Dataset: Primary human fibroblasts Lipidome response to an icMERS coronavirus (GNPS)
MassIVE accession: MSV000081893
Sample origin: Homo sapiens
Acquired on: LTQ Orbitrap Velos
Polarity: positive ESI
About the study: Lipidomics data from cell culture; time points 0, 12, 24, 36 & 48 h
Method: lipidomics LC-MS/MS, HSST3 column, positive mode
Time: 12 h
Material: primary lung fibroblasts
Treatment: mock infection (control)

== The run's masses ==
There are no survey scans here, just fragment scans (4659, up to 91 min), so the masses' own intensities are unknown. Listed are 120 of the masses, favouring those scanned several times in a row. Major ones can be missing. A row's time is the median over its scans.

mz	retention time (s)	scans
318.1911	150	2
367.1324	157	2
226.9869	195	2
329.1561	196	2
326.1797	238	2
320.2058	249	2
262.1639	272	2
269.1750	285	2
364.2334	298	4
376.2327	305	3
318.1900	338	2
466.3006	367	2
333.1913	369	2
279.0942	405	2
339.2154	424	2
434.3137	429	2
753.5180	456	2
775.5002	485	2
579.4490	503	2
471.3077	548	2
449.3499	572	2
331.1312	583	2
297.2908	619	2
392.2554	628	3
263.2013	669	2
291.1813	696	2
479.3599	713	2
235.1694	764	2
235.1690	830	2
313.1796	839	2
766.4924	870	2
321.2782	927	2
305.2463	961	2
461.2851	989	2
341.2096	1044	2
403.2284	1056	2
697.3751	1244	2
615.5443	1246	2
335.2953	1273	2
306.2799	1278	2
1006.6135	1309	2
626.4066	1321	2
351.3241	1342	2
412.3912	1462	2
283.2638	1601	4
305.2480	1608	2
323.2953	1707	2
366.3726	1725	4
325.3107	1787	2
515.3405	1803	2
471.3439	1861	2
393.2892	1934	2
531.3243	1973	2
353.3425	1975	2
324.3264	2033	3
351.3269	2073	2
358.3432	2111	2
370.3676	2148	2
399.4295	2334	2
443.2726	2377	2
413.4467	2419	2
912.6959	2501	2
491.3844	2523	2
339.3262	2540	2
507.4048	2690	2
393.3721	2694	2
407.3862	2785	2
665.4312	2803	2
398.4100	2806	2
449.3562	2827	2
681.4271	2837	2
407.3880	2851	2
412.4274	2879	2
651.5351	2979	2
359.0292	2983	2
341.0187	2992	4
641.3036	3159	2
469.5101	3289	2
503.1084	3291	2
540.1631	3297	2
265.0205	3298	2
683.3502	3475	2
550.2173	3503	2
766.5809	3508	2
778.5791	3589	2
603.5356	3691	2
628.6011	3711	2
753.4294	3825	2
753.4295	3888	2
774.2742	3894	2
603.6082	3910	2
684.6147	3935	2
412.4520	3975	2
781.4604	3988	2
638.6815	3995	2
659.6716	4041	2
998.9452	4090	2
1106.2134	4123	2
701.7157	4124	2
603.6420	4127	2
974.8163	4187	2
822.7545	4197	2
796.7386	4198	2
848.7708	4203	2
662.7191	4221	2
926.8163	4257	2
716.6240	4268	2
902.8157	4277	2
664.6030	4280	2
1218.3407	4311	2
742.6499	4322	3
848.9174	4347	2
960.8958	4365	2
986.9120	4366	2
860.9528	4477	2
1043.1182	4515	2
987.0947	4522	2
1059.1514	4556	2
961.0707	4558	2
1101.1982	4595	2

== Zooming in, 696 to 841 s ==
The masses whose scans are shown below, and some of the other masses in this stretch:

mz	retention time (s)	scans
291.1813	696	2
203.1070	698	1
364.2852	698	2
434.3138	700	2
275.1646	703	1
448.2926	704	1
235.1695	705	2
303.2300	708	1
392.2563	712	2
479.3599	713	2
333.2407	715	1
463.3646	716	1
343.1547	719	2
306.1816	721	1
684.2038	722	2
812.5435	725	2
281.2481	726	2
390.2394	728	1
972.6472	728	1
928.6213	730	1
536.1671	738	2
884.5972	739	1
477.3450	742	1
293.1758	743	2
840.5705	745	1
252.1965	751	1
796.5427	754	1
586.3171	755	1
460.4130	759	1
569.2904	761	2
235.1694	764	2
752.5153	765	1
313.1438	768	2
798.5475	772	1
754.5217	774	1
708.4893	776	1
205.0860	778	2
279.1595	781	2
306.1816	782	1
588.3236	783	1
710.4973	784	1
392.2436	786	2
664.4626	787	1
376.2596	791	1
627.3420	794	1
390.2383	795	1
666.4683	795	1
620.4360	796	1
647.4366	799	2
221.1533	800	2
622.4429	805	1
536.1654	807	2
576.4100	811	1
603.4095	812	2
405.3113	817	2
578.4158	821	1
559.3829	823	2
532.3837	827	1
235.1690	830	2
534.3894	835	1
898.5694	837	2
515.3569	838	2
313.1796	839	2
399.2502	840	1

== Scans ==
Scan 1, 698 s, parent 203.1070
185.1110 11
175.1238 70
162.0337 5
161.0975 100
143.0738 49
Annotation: Composition C13H15O2+; not identified further. This scan alone may not settle the call. Some main peaks are unassigned, so the spectrum may be mixed.

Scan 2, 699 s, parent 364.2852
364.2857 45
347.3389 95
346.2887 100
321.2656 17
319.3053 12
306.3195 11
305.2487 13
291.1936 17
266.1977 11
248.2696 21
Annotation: Tentative composition C22H38NO3+. Some main peaks are unassigned, so the spectrum may be mixed.

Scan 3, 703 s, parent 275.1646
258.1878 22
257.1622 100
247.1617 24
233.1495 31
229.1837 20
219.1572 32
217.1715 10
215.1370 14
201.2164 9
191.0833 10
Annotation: Tentative composition C17H23O3+. This scan alone may not settle the call. Some main peaks are unassigned, so the spectrum may be mixed.

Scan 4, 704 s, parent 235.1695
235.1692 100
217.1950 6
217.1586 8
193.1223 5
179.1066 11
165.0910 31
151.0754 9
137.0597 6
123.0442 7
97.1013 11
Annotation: Composition C15H23O2+; not identified further.
Peak formulas, by exact mass: 97.1013 C7H13+ | 123.0442 C7H7O2+ | 137.0597 C8H9O2+ loss of C7H14 | 151.0754 C9H11O2+ loss of C6H12 | 165.0910 C10H13O2+ loss of C5H10 | 179.1066 C11H15O2+ loss of C4H8 | 193.1223 C12H17O2+ loss of C3H6 | 217.1586 C15H21O+ loss of H2O | 235.1692 precursor

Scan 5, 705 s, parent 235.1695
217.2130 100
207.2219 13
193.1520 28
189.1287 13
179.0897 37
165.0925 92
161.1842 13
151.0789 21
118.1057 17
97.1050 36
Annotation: Tentative composition C15H23O2+. Some main peaks are unassigned, so the spectrum may be mixed.

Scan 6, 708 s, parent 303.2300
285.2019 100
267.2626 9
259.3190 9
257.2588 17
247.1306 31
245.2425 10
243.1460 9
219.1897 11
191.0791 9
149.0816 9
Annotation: Composition C18H32NaO2+; not identified further. Another ion of the same compound would help confirm this. Some main peaks are unassigned, so the spectrum may be mixed.

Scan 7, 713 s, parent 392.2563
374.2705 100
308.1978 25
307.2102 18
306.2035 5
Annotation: Tentative composition C21H34N3O4+. This scan alone may not settle the call. Some main peaks are unassigned, so the spectrum may be mixed.

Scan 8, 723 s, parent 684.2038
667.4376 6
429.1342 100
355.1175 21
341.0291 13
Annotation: Reads as siloxane background ion. This scan alone may not settle the call.

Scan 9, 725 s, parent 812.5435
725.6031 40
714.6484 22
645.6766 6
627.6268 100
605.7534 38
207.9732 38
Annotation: Tentative composition C44H79NO10P+. Some main peaks are unassigned, so the spectrum may be mixed.

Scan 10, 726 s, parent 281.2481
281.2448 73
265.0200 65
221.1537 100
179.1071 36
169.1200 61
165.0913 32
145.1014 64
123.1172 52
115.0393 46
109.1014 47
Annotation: Tentative composition C18H33O2+.

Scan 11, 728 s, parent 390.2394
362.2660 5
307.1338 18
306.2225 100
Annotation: Tentative composition C21H32N3O4+. This scan alone may not settle the call. Some main peaks are unassigned, so the spectrum may be mixed.

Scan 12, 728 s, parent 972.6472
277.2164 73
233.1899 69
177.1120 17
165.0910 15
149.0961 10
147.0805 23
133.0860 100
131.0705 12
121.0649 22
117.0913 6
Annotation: C48H94NO18+; most likely C48H90O18 as [M+NH4]+. No structure assigned.
Peak formulas, by exact mass: 117.0913 C6H13O2+ | 121.0649 C8H9O+ | 131.0705 C6H11O3+ | 133.0860 C6H13O3+ | 147.0805 C10H11O+ | 149.0961 C10H13O+ | 165.0910 C10H13O2+ | 177.1120 C8H17O4+ | 233.1899 C16H25O+ | 277.2164 C18H29O2+
Chance of each structure for C48H90O18 [M+NH4]+: CC(C)(C)CC(C)(C)c1ccc(OCCOCCOCCOCCOCCOCCOCCOCCOCCOCCOCCOCCOCCOCCOCCOCCOCCO)cc1, p=0.20 | CCCCCCCCc1ccc(OCCOCCOCCOCCOCCOCCOCCOCCOCCOCCOCCOCCOCCOCCOCCOCCOCCO)cc1, p=0.18 | not listed, p=0.62

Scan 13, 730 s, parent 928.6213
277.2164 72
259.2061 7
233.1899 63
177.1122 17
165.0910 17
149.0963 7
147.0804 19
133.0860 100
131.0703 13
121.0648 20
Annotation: C46H90NO17+; most likely C46H86O17 as [M+NH4]+. No structure assigned.
Peak formulas, by exact mass: 121.0648 C8H9O+ | 131.0703 C6H11O3+ | 133.0860 C6H13O3+ | 147.0804 C10H11O+ | 149.0963 C10H13O+ | 165.0910 C10H13O2+ | 177.1122 C8H17O4+ | 233.1899 C16H25O+ | 259.2061 C18H27O+ | 277.2164 C18H29O2+
Chance of each structure for C46H86O17 [M+NH4]+: CC(C)(C)CC(C)(C)c1ccc(OCCOCCOCCOCCOCCOCCOCCOCCOCCOCCOCCOCCOCCOCCOCCOCCO)cc1, p=0.27 | CCCCCCCCc1ccc(OCCOCCOCCOCCOCCOCCOCCOCCOCCOCCOCCOCCOCCOCCOCCOCCO)cc1, p=0.13 | not listed, p=0.60

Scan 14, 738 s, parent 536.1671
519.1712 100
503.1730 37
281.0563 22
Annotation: Reads as siloxane background ion. This scan alone may not settle the call.

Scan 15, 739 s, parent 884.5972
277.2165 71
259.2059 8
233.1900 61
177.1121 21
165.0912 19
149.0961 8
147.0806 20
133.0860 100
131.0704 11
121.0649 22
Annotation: C44H86NO16+; most likely C44H82O16 as [M+NH4]+. No structure assigned.
Peak formulas, by exact mass: 121.0649 C8H9O+ | 131.0704 C6H11O3+ | 133.0860 C6H13O3+ | 147.0806 C10H11O+ | 149.0961 C10H13O+ | 165.0912 C10H13O2+ | 177.1121 C8H17O4+ | 233.1900 C16H25O+ | 259.2059 C18H27O+ | 277.2165 C18H29O2+
Chance of each structure for C44H82O16 [M+NH4]+: CC(C)(C)CC(C)(C)c1ccc(OCCOCCOCCOCCOCCOCCOCCOCCOCCOCCOCCOCCOCCOCCOCCO)cc1, p=0.31 | CCCCCCCCc1ccc(OCCOCCOCCOCCOCCOCCOCCOCCOCCOCCOCCOCCOCCOCCOCCO)cc1, p=0.12 | not listed, p=0.57

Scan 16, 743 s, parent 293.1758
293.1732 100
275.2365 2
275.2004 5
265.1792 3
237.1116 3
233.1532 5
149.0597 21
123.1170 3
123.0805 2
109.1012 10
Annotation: Composition C17H25O4+; not identified further.
Peak formulas, by exact mass: 109.1012 C8H13+ | 123.0805 C8H11O+ | 123.1170 C9H15+ | 149.0597 C9H9O2+ | 233.1532 C15H21O2+ loss of C2H4O2 | 237.1116 C13H17O4+ loss of C4H8 | 265.1792 C16H25O3+ loss of CO | 293.1732 precursor

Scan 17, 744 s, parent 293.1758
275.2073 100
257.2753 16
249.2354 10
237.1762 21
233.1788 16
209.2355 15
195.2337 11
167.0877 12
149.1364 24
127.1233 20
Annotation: Composition C17H25O4+; not identified further. This scan alone may not settle the call. Some main peaks are unassigned, so the spectrum may be mixed.

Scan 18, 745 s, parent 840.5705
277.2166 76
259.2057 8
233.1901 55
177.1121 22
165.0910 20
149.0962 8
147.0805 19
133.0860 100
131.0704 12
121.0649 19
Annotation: [M+NH4]+ of C42H78O15; a weak lead is Triton X-100.14, CC(C)(C)CC(C)(C)c1ccc(OCCOCCOCCOCCOCCOCCOCCOCCOCCOCCOCCOCCOCCOCCO)cc1 or something close to it.
Peak formulas, by exact mass: 121.0649 C8H9O+ | 131.0704 C6H11O3+ | 133.0860 C6H13O3+ | 147.0805 C10H11O+ | 149.0962 C10H13O+ | 165.0910 C10H13O2+ | 177.1121 C8H17O4+ | 233.1901 C16H25O+ | 259.2057 C18H27O+ | 277.2166 C18H29O2+
Chance of each structure for C42H78O15 [M+NH4]+: Triton X-100.14, CC(C)(C)CC(C)(C)c1ccc(OCCOCCOCCOCCOCCOCCOCCOCCOCCOCCOCCOCCOCCOCCO)cc1, p=0.35 | CCCCCCCCc1ccc(OCCOCCOCCOCCOCCOCCOCCOCCOCCOCCOCCOCCOCCOCCO)cc1, p=0.15 | not listed, p=0.50

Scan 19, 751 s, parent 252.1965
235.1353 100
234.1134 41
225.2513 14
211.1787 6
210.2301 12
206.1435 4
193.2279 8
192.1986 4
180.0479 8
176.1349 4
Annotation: Tentative composition C15H26NO2+. Some main peaks are unassigned, so the spectrum may be mixed.

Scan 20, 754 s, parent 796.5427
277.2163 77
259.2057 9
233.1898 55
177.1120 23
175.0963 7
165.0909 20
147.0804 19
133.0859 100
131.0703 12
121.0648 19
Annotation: [M+NH4]+ of C40H74O14; a weak lead is Triton X-100.13, CC(C)(C)CC(C)(C)c1ccc(OCCOCCOCCOCCOCCOCCOCCOCCOCCOCCOCCOCCOCCO)cc1 or something close to it.
Peak formulas, by exact mass: 121.0648 C8H9O+ | 131.0703 C6H11O3+ | 133.0859 C6H13O3+ | 147.0804 C10H11O+ | 165.0909 C10H13O2+ | 175.0963 C8H15O4+ | 177.1120 C8H17O4+ | 233.1898 C16H25O+ | 259.2057 C18H27O+ | 277.2163 C18H29O2+
Chance of each structure for C40H74O14 [M+NH4]+: Triton X-100.13, CC(C)(C)CC(C)(C)c1ccc(OCCOCCOCCOCCOCCOCCOCCOCCOCCOCCOCCOCCOCCO)cc1, p=0.36 | CCCCCCCCc1ccc(OCCOCCOCCOCCOCCOCCOCCOCCOCCOCCOCCOCCOCCO)cc1, p=0.13 | not listed, p=0.51

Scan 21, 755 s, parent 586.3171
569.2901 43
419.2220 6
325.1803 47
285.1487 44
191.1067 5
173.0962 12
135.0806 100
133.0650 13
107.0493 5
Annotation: [M+NH4]+ of C36H40O6; a weak lead is CC(C)(c1ccc(O)cc1)c1ccc(OCC(O)COc2ccc(C(C)(C)c3ccc(OCC4CO4)cc3)cc2)cc1 or something close to it. Likely class: Benzene and substituted derivatives.
Peak formulas, by exact mass: 107.0493 C7H7O+ | 133.0650 C9H9O+ | 135.0806 C9H11O+ | 173.0962 C12H13O+ | 191.1067 C12H15O2+ | 285.1487 C18H21O3+ | 325.1803 C21H25O3+ | 419.2220 C27H31O4+ | 569.2901 C36H41O6+ loss of NH3
Chance of each structure for C36H40O6 [M+NH4]+: CC(C)(c1ccc(O)cc1)c1ccc(OCC(O)COc2ccc(C(C)(C)c3ccc(OCC4CO4)cc3)cc2)cc1, p=0.22 | CC1(C)c2ccc(cc2)OCC(O)COc2ccc(cc2)C(C)(C)c2ccc(cc2)OCC(O)COc2ccc1cc2, p=0.22 | not listed, p=0.56

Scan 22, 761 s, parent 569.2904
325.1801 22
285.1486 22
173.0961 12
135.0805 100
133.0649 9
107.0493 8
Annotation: [M+H]+ of C36H40O6; a weak lead is CC(C)(c1ccc(O)cc1)c1ccc(OCC(O)COc2ccc(C(C)(C)c3ccc(OCC4CO4)cc3)cc2)cc1 or something close to it.
Peak formulas, by exact mass: 107.0493 C7H7O+ | 133.0649 C9H9O+ | 135.0805 C9H11O+ | 173.0961 C12H13O+ | 285.1486 C18H21O3+ | 325.1801 C21H25O3+

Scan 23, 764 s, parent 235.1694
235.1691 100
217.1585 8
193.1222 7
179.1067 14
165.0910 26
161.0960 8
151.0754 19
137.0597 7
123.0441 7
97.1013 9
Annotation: C15H23O2+; most likely C15H22O2 as [M+H]+. No structure assigned.
Peak formulas, by exact mass: 97.1013 C7H13+ | 123.0441 C7H7O2+ | 137.0597 C8H9O2+ loss of C7H14 | 151.0754 C9H11O2+ loss of C6H12 | 161.0960 C11H13O+ loss of C4H10O | 165.0910 C10H13O2+ loss of C5H10 | 179.1067 C11H15O2+ loss of C4H8 | 193.1222 C12H17O2+ loss of C3H6 | 217.1585 C15H21O+ loss of H2O | 235.1691 precursor

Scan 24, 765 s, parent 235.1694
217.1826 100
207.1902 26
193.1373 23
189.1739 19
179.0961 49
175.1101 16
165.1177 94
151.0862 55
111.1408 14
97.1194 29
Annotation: Tentative composition C15H23O2+. This scan alone may not settle the call. Some main peaks are unassigned, so the spectrum may be mixed.

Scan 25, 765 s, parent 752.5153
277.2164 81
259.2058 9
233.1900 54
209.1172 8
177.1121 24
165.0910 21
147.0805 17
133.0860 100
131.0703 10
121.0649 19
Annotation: [M+NH4]+ of C38H70O13; a weak lead is CC(C)(C)CC(C)(C)c1ccc(OCCOCCOCCOCCOCCOCCOCCOCCOCCOCCOCCOCCO)cc1 or something close to it.
Peak formulas, by exact mass: 121.0649 C8H9O+ | 131.0703 C6H11O3+ | 133.0860 C6H13O3+ | 147.0805 C10H11O+ | 165.0910 C10H13O2+ | 177.1121 C8H17O4+ | 209.1172 C12H17O3+ | 233.1900 C16H25O+ | 259.2058 C18H27O+ | 277.2164 C18H29O2+
Chance of each structure for C38H70O13 [M+NH4]+: CC(C)(C)CC(C)(C)c1ccc(OCCOCCOCCOCCOCCOCCOCCOCCOCCOCCOCCOCCO)cc1, p=0.32 | CCCCCCCCc1ccc(OCCOCCOCCOCCOCCOCCOCCOCCOCCOCCOCCOCCO)cc1, p=0.17 | not listed, p=0.51

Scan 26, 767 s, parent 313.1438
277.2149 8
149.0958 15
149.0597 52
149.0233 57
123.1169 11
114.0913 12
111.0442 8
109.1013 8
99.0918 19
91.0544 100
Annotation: [M+H]+ of C19H20O4; a weak lead is Benzyl butyl phthalate, CCCCOC(=O)c1ccccc1C(=O)OCc1ccccc1 or something close to it.
Peak formulas, by exact mass: 91.0544 C7H7+ | 109.1013 C8H13+ | 111.0442 C6H7O2+ | 123.1169 C9H15+ | 149.0233 C8H5O3+ | 149.0597 C9H9O2+ | 149.0958 C10H13O+
Chance of each structure for C19H20O4 [M+H]+: Benzyl butyl phthalate, CCCCOC(=O)c1ccccc1C(=O)OCc1ccccc1, p=0.43 | not listed, p=0.57

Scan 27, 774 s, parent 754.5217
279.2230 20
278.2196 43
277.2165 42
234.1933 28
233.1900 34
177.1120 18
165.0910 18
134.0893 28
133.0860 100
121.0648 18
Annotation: Tentative composition C38H74NO13+. The selected precursor is its M+2 isotope peak.

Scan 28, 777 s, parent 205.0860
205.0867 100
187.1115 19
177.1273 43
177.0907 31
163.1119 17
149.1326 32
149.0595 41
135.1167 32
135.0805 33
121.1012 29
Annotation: Tentative composition C12H13O3+.

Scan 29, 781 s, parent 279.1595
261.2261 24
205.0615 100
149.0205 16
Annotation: Composition C16H23O4+; not identified further. This scan alone may not settle the call. Some main peaks are unassigned, so the spectrum may be mixed.

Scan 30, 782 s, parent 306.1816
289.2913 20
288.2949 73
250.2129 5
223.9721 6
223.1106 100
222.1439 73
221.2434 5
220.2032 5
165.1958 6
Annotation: Tentative composition C16H24N3O3+. This scan alone may not settle the call.

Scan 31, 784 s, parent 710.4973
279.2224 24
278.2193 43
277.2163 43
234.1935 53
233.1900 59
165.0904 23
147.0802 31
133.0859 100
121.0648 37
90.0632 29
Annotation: Tentative composition C36H70NO12+. The selected precursor is its M+2 isotope peak.

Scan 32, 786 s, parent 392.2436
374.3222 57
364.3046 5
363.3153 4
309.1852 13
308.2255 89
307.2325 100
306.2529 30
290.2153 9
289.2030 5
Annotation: Tentative composition C22H34NO5+. This scan alone may not settle the call.

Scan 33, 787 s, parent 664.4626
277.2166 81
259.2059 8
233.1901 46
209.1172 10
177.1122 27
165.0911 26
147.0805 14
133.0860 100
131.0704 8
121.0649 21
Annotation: [M+NH4]+ of C34H62O11; a weak lead is Oxtoxynol-10, CC(C)(C)CC(C)(C)c1ccc(OCCOCCOCCOCCOCCOCCOCCOCCOCCOCCO)cc1 or something close to it.
Peak formulas, by exact mass: 121.0649 C8H9O+ | 131.0704 C6H11O3+ | 133.0860 C6H13O3+ | 147.0805 C10H11O+ | 165.0911 C10H13O2+ | 177.1122 C8H17O4+ | 209.1172 C12H17O3+ | 233.1901 C16H25O+ | 259.2059 C18H27O+ | 277.2166 C18H29O2+
Chance of each structure for C34H62O11 [M+NH4]+: Oxtoxynol-10, CC(C)(C)CC(C)(C)c1ccc(OCCOCCOCCOCCOCCOCCOCCOCCOCCOCCO)cc1, p=0.32 | CCCCCCCCc1ccc(OCCOCCOCCOCCOCCOCCOCCOCCOCCOCCO)cc1, p=0.09 | CCCCCC(C)(C)c1ccc(OCCOCCOCCOCCOCCOCCOCCOCCOCCOCCO)cc1, p=0.03 | not listed, p=0.56

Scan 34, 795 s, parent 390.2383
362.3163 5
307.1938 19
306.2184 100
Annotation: Candidate ion formulas, none certain: C21H32N3O4+, score 0.10.

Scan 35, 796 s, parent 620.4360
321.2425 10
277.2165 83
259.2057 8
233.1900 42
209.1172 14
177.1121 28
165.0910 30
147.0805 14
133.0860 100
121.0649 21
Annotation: [M+NH4]+ of C32H58O10; a weak lead is CCCCCCCCc1ccc(OCCOCCOCCOCCOCCOCCOCCOCCOCCO)cc1 or something close to it.
Peak formulas, by exact mass: 121.0649 C8H9O+ | 133.0860 C6H13O3+ | 147.0805 C10H11O+ | 165.0910 C10H13O2+ | 177.1121 C8H17O4+ | 209.1172 C12H17O3+ | 233.1900 C16H25O+ | 259.2057 C18H27O+ | 277.2165 C18H29O2+ | 321.2425 C20H33O3+

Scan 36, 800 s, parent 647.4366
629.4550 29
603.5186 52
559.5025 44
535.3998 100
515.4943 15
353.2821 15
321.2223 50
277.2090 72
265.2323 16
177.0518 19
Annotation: Composition C34H63O11+; not identified further. This scan alone may not settle the call. Some main peaks are unassigned, so the spectrum may be mixed.

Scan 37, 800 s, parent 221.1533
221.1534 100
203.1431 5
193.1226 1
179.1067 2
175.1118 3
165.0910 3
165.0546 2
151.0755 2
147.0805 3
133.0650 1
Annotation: Composition C14H21O2+; not identified further.
Peak formulas, by exact mass: 133.0650 C9H9O+ loss of C5H12O | 147.0805 C10H11O+ loss of C4H10O | 151.0755 C9H11O2+ loss of C5H10 | 165.0910 C10H13O2+ loss of C4H8 | 175.1118 C12H15O+ loss of C2H6O | 179.1067 C11H15O2+ loss of C3H6 | 193.1226 C12H17O2+ loss of C2H4 | 203.1431 C14H19O+ loss of H2O | 221.1534 precursor

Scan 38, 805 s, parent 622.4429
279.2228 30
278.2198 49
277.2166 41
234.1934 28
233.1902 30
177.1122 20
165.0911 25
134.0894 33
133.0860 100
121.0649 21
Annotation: C32H62NO10+; most likely C32H58O10 as [M+NH4]+. No structure assigned. The selected precursor is its M+2 isotope peak.

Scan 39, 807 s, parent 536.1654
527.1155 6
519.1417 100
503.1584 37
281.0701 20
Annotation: Reads as siloxane background ion. This scan alone may not settle the call.

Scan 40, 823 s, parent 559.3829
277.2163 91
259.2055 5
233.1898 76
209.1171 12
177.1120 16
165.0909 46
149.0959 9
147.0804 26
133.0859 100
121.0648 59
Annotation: Level 3: related to the [M+H]+ ion of Nonoxynol-9, CCCCCCCCCc1ccc(OCCOCCOCCOCCOCCOCCOCCOCCOCCO)cc1, with -C3H6O (-58.0419 Da). Likely C30H54O9, observed as [M+H]+. Treat the relationship as a lead only.
Peak formulas, by exact mass: 121.0648 C8H9O+ | 133.0859 C6H13O3+ | 147.0804 C10H11O+ | 165.0909 C10H13O2+ | 177.1120 C8H17O4+ | 209.1171 C12H17O3+ | 233.1898 C16H25O+ | 277.2163 C18H29O2+

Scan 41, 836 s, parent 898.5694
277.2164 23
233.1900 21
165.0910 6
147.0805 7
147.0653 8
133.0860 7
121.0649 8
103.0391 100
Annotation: C44H84NO17+; most likely C44H80O17 as [M+NH4]+. No structure assigned.
Peak formulas, by exact mass: 103.0391 C4H7O3+ | 121.0649 C8H9O+ | 133.0860 C6H13O3+ | 147.0653 C6H11O4+ | 147.0805 C10H11O+ | 165.0910 C10H13O2+ | 233.1900 C16H25O+ | 277.2164 C18H29O2+
Chance of each structure for C44H80O17 [M+NH4]+: CCCCCCCCc1ccc(OCCOCCOCCOCCOCCOCCOCCOCCOCCOCCOCCOCCOCCOCCOCC(=O)O)cc1, p=0.23 | CC(C)(C)CC(C)(C)c1ccc(OCCOCCOCCOCCOCCOCCOCCOCCOCCOCCOCCOCCOCCOCCOCC(=O)O)cc1 (in silico), p=0.09 | not listed, p=0.68

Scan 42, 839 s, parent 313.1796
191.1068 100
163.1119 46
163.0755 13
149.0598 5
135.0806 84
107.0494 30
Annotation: Composition C20H25O3+; not identified further.
Peak formulas, by exact mass: 107.0494 C7H7O+ | 135.0806 C9H11O+ | 149.0598 C9H9O2+ | 163.0755 C10H11O2+ | 163.1119 C11H15O+ | 191.1068 C12H15O2+

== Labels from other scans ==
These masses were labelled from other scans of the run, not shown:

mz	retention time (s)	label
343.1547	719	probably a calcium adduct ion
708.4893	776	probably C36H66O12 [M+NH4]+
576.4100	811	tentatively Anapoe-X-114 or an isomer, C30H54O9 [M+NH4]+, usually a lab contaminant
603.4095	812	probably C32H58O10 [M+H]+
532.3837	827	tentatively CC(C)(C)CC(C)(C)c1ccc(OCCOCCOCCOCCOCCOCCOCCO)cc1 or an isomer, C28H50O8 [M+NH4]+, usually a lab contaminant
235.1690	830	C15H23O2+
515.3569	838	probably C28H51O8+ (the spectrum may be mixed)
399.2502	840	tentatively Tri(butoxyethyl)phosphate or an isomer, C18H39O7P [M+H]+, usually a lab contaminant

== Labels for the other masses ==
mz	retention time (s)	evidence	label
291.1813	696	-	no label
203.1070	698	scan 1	probably C13H15O2+ (the spectrum may be mixed)
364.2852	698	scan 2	tentatively C22H38NO3+ (the spectrum may be mixed)
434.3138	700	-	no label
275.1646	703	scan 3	tentatively C17H23O3+ (the spectrum may be mixed)
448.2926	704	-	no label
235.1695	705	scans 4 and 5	C15H23O2+
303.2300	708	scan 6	probably C18H32NaO2+ (the spectrum may be mixed)
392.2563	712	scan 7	tentatively C21H34N3O4+ (the spectrum may be mixed)
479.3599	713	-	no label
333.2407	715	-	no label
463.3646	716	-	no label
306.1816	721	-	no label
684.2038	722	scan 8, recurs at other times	probably a siloxane background ion (perhaps background, or a peak's tail)
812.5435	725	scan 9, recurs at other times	tentatively C44H79NO10P+ (the spectrum may be mixed) (perhaps background, or a peak's tail)
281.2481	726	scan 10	tentatively C18H33O2+
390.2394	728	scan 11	tentatively C21H32N3O4+ (the spectrum may be mixed)
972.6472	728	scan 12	probably C48H90O18 [M+NH4]+
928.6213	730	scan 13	probably C46H86O17 [M+NH4]+
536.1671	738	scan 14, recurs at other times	probably a siloxane background ion (perhaps background, or a peak's tail)
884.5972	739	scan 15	probably C44H82O16 [M+NH4]+
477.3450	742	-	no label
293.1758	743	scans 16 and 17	C17H25O4+
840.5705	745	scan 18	tentatively Triton X-100.14 or an isomer, C42H78O15 [M+NH4]+, usually a lab contaminant
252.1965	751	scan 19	tentatively C15H26NO2+ (the spectrum may be mixed)
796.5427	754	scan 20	tentatively Triton X-100.13 or an isomer, C40H74O14 [M+NH4]+, usually a lab contaminant
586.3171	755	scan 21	tentatively CC(C)(c1ccc(O)cc1)c1ccc(OCC(O)COc2ccc(C(C)(C)c3ccc(OCC4CO4)cc3)cc2)cc1 or an isomer, C36H40O6 [M+NH4]+, usually a lab contaminant
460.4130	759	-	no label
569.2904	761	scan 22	tentatively CC(C)(c1ccc(O)cc1)c1ccc(OCC(O)COc2ccc(C(C)(C)c3ccc(OCC4CO4)cc3)cc2)cc1 or an isomer, C36H40O6 [M+H]+, usually a lab contaminant
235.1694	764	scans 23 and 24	probably C15H22O2 [M+H]+
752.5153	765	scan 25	tentatively CC(C)(C)CC(C)(C)c1ccc(OCCOCCOCCOCCOCCOCCOCCOCCOCCOCCOCCOCCO)cc1 or an isomer, C38H70O13 [M+NH4]+, usually a lab contaminant
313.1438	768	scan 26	tentatively Benzyl butyl phthalate or an isomer, C19H20O4 [M+H]+, usually a lab contaminant
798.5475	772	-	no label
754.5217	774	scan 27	perhaps an isotope peak of C38H74NO13+
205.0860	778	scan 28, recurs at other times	tentatively C12H13O3+ (perhaps background, or a peak's tail)
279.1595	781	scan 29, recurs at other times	probably C16H23O4+ (the spectrum may be mixed) (perhaps background, or a peak's tail)
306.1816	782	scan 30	tentatively C16H24N3O3+
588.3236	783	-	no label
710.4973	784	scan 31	perhaps an isotope peak of C36H70NO12+
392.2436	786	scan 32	tentatively C22H34NO5+
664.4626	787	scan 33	tentatively Oxtoxynol-10 or an isomer, C34H62O11 [M+NH4]+, usually a lab contaminant
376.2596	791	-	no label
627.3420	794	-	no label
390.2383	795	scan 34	no label
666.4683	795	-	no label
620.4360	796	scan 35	tentatively CCCCCCCCc1ccc(OCCOCCOCCOCCOCCOCCOCCOCCOCCO)cc1 or an isomer, C32H58O10 [M+NH4]+, usually a lab contaminant
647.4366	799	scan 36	probably C34H63O11+ (the spectrum may be mixed)
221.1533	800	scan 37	C14H21O2+
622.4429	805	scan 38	perhaps an isotope peak of C32H62NO10+
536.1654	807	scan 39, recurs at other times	probably a siloxane background ion (perhaps background, or a peak's tail)
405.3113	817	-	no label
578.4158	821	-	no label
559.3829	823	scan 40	probably C30H54O9 [M+H]+
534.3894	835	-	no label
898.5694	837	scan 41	probably C44H80O17 [M+NH4]+
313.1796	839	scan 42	C20H25O3+